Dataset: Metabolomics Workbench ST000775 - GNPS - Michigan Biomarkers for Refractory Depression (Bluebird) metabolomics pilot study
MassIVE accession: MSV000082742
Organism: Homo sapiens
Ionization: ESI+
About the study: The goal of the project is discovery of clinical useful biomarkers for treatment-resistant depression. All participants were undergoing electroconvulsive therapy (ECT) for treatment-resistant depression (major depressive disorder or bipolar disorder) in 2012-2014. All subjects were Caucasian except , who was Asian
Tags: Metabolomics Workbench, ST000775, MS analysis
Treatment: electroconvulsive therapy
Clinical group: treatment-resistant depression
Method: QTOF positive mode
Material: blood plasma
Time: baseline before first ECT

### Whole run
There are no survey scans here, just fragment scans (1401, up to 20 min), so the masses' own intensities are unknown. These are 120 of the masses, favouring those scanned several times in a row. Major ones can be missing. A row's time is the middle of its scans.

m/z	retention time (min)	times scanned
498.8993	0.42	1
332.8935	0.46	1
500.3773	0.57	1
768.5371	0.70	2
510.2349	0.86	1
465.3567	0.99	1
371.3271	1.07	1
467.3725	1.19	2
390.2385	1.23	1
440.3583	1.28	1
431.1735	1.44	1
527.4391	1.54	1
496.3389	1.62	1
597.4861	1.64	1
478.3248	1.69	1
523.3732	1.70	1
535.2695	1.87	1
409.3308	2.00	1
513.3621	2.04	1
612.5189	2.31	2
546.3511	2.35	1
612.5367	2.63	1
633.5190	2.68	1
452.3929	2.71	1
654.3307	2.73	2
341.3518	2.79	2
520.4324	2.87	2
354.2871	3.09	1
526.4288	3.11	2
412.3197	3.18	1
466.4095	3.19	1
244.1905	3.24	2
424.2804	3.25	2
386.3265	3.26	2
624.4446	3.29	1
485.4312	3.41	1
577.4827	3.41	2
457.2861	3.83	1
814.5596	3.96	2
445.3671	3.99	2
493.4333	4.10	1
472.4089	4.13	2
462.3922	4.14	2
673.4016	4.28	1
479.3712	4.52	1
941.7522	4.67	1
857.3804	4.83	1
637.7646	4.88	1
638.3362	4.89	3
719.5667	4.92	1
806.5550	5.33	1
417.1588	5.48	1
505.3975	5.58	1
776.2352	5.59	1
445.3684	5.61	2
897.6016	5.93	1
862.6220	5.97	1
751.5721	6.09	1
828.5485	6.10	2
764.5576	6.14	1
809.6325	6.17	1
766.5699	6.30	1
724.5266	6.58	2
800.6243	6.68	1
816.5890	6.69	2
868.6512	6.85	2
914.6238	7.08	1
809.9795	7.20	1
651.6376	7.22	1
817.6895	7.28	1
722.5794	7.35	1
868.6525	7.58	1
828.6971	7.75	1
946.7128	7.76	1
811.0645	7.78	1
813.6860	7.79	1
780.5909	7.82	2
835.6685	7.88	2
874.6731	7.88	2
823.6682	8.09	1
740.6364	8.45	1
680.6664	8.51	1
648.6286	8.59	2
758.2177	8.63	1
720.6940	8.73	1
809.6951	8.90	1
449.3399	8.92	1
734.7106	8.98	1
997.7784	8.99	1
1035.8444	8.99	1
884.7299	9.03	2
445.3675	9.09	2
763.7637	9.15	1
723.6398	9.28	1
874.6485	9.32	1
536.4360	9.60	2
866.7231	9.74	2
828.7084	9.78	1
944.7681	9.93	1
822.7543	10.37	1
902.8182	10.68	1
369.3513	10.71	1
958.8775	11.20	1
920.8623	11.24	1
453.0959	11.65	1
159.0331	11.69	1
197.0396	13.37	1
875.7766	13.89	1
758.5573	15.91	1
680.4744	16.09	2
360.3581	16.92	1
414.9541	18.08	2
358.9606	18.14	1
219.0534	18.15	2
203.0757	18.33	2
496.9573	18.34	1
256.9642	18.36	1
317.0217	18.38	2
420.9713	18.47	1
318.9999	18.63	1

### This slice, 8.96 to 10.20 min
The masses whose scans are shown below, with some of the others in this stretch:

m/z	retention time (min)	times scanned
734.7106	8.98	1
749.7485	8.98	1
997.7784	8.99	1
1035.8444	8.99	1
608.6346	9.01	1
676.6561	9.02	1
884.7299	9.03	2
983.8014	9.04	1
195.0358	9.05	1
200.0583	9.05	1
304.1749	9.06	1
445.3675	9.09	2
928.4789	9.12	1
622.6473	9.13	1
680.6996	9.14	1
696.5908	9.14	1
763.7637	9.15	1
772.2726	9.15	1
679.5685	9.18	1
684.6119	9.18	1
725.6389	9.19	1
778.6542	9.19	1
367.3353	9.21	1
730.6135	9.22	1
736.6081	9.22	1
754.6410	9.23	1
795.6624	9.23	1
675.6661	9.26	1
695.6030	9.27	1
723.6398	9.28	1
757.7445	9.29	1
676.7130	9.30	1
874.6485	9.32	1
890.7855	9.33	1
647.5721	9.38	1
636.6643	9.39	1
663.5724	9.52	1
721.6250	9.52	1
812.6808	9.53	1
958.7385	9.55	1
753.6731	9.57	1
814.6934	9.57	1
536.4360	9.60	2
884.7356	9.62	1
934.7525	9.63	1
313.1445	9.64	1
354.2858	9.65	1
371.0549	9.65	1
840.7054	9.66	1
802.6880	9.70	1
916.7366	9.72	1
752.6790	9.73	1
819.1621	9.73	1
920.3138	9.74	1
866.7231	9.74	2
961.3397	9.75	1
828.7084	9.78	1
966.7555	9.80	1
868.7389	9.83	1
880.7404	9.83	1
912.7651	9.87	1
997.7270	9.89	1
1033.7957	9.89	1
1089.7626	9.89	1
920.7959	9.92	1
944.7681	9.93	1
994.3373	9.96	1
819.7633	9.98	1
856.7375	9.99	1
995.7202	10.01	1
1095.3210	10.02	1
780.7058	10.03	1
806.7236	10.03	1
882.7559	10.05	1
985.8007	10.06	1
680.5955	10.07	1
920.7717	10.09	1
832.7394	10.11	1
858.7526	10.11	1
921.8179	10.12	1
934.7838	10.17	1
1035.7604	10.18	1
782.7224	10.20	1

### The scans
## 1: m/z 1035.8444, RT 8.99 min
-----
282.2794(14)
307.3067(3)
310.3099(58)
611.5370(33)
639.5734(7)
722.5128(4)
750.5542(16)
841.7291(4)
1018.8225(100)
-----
Precursor loses NH3 to 1018.8225. Fragments: 1018.8225 C61H113NO8P+, 310.3099 C20H40NO+, 282.2794 C18H36NO+. Tentative composition C61H116N2O8P+.

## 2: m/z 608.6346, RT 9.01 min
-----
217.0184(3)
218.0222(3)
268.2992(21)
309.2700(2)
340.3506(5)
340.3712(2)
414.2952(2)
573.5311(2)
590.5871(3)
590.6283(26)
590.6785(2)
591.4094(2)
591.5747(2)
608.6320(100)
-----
Precursor loses H2O to 590.6283. Ranked ion formulas (unconfirmed): C40H82NO2+, score 0.33.

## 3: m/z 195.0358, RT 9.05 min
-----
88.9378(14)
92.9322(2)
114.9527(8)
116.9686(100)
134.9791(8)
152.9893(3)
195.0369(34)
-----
Likely inorganic or metal-containing ion.

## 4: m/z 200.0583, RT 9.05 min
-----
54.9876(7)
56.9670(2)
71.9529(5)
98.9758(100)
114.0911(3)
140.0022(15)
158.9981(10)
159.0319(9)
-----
Reads as calcium adduct ion (CaC7H14NO3+).

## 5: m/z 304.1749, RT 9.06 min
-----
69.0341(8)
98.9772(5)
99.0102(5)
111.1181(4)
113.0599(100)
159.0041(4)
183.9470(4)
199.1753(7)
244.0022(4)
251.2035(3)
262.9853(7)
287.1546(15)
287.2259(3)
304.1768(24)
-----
Low-mass fragments fit 69.0341 C4H5O+. Ranked ion formulas (unconfirmed): C14H26NO6+, score 0.24.

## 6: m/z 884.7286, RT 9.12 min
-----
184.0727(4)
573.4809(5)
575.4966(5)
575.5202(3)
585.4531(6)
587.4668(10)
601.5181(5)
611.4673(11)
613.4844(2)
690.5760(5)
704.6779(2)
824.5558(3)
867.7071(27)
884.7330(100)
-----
Precursor loses NH3 to 867.7071. Peaks explained: 867.7071 C55H95O7+, 611.4673 C39H63O5+, 587.4668 C37H63O5+. Likely formula C55H94O7 ([M+NH4]+, ion C55H98NO7+).

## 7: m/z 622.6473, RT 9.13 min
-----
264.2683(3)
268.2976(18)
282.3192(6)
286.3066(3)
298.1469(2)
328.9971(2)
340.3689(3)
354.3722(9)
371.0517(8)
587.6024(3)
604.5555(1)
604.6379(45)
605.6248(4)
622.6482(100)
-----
Precursor loses H2O to 604.6379. Likely formula C41H83NO2 ([M+H]+, ion C41H84NO2+). A better scan would help confirm this.
Possible structures for C41H83NO2 [M+H]+ (probability):
  17% CCCCCCCCCCCCCCCCCCCCCCC(=O)NC(C)C(O)CCCCCCCCCCCCCCC (in silico)
  83% something else

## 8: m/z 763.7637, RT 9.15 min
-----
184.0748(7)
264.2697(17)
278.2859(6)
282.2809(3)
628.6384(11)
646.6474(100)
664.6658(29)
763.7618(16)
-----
Likely formula C49H95NO3 ([M+NH4]+, ion C49H99N2O3+).

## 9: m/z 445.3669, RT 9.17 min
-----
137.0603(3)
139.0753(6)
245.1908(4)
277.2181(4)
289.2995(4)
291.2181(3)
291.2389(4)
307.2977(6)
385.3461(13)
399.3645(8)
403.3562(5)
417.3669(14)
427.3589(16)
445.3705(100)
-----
Precursor loses H2O to 427.3589, C2H2O to 403.3562, CH2O2 to 399.3645, C2H4O2 to 385.3461. Fragment formulas: 427.3589 C29H47O2+, 399.3645 C28H47O+, 385.3461 C27H45O+. Ion formula C29H49O3+; adduct and structure open.

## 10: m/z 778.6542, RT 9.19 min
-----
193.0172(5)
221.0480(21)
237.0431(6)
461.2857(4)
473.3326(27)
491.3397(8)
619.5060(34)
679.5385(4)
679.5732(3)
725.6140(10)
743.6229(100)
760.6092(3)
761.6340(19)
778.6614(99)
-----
Precursor loses H2O + NH3 to 743.6229. Tentative composition C47H88NO7+. This spectrum alone may not be enough to confirm it.

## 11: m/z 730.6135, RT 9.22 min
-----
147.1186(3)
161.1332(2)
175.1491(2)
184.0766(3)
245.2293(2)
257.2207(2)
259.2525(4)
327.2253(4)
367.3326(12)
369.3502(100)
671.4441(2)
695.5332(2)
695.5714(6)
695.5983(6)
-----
Likely the lipid CE 22:6;O (C49H76O3, [M+NH4]+).

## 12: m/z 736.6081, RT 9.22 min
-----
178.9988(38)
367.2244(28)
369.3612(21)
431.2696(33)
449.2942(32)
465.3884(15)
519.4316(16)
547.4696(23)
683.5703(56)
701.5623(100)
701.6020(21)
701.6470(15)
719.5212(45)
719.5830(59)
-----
Precursor loses NH3 to 719.5830. Fragments: 719.5830 C44H79O7+, 547.4696 C35H63O4+. Tentative composition C44H82NO7+.

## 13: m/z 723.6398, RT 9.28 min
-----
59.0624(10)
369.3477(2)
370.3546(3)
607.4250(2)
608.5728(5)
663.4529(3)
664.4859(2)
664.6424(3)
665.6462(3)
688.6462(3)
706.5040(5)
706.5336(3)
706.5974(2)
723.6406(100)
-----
Tentative composition C47H83N2O3+. Another ion of the same compound would help confirm this.

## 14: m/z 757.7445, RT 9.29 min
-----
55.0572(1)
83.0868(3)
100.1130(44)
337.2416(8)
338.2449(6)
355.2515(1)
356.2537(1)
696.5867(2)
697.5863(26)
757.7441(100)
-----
Low-mass fragments fit 100.1130 C6H14N+, 83.0868 C6H11+.

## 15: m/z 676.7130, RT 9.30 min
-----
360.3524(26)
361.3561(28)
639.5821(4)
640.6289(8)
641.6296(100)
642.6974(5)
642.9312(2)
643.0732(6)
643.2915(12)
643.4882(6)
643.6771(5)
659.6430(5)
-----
Likely inorganic or metal-containing ion.

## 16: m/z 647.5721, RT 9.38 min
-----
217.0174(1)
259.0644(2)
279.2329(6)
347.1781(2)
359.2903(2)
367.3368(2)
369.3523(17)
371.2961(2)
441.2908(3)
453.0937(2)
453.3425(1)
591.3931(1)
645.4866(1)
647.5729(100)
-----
Tentatively the lipid CE 18:3 (C45H74O2, [M+H]+).

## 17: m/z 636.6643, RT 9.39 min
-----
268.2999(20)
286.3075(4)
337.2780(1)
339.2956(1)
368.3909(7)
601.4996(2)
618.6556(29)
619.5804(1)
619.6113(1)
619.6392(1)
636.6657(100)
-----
Precursor loses H2O to 618.6556. Fragments: 618.6556 C42H84NO+, 368.3909 C24H50NO+, 268.2999 C18H38N+. [M+H]+ of C42H85NO2; a weak lead is N-[(2S,3R)-3-hydroxyoctadecan-2-yl]tetracosanamide, CCCCCCCCCCCCCCCCCCCCCCCC(=O)NC(C)C(O)CCCCCCCCCCCCCCC or something close to it.

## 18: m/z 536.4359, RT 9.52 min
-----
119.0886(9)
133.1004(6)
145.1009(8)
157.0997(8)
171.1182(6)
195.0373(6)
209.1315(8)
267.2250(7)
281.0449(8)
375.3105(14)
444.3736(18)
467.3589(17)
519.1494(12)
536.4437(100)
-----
Low-mass fragments fit 171.1182 C13H15+.

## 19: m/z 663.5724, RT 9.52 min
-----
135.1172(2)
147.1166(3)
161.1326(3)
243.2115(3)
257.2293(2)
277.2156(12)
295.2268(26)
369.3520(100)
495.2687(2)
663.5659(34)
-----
Likely formula C45H74O3 ([M+H]+, ion C45H75O3+).
Possible structures for C45H74O3 [M+H]+ (probability):
  14% CCCCCc1oc(CCCCCCC(=O)OC2CCC3(C)C(=CCC4C3CCC3(C)C(C(C)CCCC(C)C)CCC43)C2)c(C)c1C
  86% something else

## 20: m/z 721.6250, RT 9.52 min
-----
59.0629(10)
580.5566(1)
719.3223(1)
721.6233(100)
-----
Tentative composition C47H81N2O3+. Another ion of the same compound would help confirm this.

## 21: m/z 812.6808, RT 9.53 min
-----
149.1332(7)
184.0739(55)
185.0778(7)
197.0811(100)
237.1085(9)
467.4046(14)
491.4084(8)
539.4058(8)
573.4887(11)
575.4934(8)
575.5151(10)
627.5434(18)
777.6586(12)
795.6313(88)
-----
Low-mass fragments fit 149.1332 C11H17+.

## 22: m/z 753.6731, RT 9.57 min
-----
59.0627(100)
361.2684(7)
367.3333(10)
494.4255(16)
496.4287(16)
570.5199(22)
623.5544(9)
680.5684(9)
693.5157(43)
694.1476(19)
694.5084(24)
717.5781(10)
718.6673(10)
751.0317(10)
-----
Ion formula C45H89N2O6+; adduct and structure open. Another ion of the same compound would help confirm this.

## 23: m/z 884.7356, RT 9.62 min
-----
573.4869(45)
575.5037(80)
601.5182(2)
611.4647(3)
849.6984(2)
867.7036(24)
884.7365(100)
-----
Tentative composition C55H98NO7+.

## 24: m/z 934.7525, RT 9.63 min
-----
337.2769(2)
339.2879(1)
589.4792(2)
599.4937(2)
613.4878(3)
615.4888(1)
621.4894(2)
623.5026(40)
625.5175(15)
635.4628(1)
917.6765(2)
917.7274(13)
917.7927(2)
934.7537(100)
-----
Precursor loses NH3 to 917.7274. Likely formula C59H96O7 ([M+NH4]+, ion C59H100NO7+). Class: Glycerolipids.

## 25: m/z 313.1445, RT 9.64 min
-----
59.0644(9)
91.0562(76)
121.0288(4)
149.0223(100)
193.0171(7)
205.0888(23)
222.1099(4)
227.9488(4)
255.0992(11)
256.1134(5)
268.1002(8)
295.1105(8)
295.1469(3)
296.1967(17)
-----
Tentative composition C19H21O4+. A better scan would help confirm this.

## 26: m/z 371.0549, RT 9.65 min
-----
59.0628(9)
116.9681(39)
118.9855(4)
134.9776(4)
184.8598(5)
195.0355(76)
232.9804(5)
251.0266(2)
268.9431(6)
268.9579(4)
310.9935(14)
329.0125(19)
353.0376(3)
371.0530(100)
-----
Likely metal adduct ion.

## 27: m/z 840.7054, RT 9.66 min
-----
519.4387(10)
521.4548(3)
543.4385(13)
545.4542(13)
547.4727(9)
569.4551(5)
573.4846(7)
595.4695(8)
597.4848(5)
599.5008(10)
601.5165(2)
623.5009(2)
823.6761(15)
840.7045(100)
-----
Tentative composition C53H94NO6+.

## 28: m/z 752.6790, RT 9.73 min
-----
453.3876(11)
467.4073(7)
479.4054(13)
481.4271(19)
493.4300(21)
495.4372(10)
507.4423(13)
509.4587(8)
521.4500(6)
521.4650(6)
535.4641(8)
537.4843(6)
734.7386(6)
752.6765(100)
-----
Ion formula C46H90NO6+; adduct and structure open. A better scan would help confirm this.

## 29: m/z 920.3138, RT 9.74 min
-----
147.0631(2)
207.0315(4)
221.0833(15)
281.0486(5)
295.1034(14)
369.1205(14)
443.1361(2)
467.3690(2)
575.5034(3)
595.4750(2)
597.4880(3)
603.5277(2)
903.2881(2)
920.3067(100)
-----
Likely siloxane background ion.

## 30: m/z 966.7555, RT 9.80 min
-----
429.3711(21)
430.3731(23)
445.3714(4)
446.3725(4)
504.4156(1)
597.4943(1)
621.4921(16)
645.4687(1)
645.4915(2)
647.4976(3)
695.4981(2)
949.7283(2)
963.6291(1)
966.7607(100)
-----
Fragments: 949.7283 C63H97O6+, 645.4915 C43H65O4+, 429.3711 C29H49O2+. Tentative composition C63H100NO6+.

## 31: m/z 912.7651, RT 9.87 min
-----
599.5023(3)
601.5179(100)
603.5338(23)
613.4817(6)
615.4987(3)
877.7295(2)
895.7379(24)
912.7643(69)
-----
Precursor loses NH3 to 895.7379. Tentative composition C57H102NO7+.

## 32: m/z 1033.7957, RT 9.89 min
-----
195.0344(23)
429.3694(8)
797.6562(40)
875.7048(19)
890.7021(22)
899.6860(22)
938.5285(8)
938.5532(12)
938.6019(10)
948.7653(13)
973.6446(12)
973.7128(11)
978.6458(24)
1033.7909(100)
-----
Tentative composition C67H105N2O6+. Another ion of the same compound would help confirm this.

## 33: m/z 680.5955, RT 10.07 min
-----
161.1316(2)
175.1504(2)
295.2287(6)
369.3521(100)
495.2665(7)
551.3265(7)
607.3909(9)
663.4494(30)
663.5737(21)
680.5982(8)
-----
Precursor loses NH3 to 663.5737. Likely formula C45H74O3 ([M+NH4]+, ion C45H78NO3+).

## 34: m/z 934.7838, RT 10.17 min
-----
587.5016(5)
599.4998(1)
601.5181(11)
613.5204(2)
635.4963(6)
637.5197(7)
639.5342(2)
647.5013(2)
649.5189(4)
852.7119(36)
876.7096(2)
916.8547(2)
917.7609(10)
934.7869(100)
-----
Precursor loses NH3 to 917.7609. Ion formula C60H104NO6+; adduct and structure open. Class: Glycerolipids. A better scan would help confirm this.

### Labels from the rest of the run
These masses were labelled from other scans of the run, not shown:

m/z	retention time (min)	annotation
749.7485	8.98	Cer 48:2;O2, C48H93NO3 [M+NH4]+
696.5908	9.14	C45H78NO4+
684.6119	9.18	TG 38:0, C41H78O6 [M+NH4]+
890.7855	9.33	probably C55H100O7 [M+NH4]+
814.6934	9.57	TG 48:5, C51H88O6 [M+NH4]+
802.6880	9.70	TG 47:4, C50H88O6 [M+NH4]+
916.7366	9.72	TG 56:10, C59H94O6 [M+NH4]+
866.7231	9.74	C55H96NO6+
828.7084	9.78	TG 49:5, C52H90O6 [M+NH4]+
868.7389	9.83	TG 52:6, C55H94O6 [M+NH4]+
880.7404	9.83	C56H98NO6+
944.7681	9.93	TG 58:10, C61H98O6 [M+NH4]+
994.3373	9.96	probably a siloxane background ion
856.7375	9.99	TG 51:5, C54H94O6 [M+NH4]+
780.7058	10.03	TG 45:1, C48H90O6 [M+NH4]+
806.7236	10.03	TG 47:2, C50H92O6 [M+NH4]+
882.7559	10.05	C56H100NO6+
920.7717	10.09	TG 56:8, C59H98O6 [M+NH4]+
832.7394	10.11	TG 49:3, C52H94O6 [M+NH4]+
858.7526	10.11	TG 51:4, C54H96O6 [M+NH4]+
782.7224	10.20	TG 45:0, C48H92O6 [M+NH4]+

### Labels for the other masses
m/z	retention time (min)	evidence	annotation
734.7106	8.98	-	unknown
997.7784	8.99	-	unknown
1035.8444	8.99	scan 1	tentatively C61H116N2O8P+
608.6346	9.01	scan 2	unknown
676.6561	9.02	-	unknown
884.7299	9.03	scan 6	probably C55H94O7 [M+NH4]+
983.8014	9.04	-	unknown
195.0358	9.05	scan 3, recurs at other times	probably an inorganic or metal-containing ion (perhaps background, or a peak's tail)
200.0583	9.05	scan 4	probably a calcium adduct ion
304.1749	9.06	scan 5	unknown
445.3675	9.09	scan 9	probably C29H49O3+
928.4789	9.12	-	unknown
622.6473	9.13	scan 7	probably C41H83NO2 [M+H]+
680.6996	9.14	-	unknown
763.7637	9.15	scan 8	probably C49H95NO3 [M+NH4]+
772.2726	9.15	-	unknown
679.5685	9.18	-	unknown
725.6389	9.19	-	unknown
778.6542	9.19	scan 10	tentatively C47H88NO7+
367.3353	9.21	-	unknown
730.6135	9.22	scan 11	likely CE 22:6;O, C49H76O3 [M+NH4]+
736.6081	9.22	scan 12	tentatively C44H82NO7+
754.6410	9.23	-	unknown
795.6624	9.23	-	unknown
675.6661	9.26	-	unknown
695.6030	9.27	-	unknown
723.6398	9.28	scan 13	tentatively C47H83N2O3+
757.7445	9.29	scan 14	unknown
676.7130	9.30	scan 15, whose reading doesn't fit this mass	unknown
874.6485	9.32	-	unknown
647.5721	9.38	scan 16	tentatively CE 18:3, C45H74O2 [M+H]+
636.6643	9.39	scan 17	tentatively N-[(2S,3R)-3-hydroxyoctadecan-2-yl]tetracosanamide or an isomer, C42H85NO2 [M+H]+
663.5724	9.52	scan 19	probably C45H74O3 [M+H]+
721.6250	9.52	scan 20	tentatively C47H81N2O3+
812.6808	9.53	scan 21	unknown
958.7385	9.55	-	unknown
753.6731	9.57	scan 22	probably C45H89N2O6+
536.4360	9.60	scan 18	unknown
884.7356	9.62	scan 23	tentatively C55H98NO7+
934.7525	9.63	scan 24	probably C59H96O7 [M+NH4]+
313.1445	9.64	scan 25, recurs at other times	tentatively C19H21O4+ (perhaps background, or a peak's tail)
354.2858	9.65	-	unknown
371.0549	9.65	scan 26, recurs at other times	probably a metal adduct ion (perhaps background, or a peak's tail)
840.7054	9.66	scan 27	tentatively C53H94NO6+
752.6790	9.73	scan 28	probably C46H90NO6+
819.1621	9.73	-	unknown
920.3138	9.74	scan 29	probably a siloxane background ion
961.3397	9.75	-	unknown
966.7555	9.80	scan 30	tentatively C63H100NO6+
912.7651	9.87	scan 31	tentatively C57H102NO7+
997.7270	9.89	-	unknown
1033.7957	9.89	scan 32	tentatively C67H105N2O6+
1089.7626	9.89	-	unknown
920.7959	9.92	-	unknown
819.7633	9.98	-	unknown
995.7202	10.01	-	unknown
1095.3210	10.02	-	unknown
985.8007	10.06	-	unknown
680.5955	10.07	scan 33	probably C45H74O3 [M+NH4]+
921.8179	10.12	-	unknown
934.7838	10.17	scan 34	probably C60H104NO6+
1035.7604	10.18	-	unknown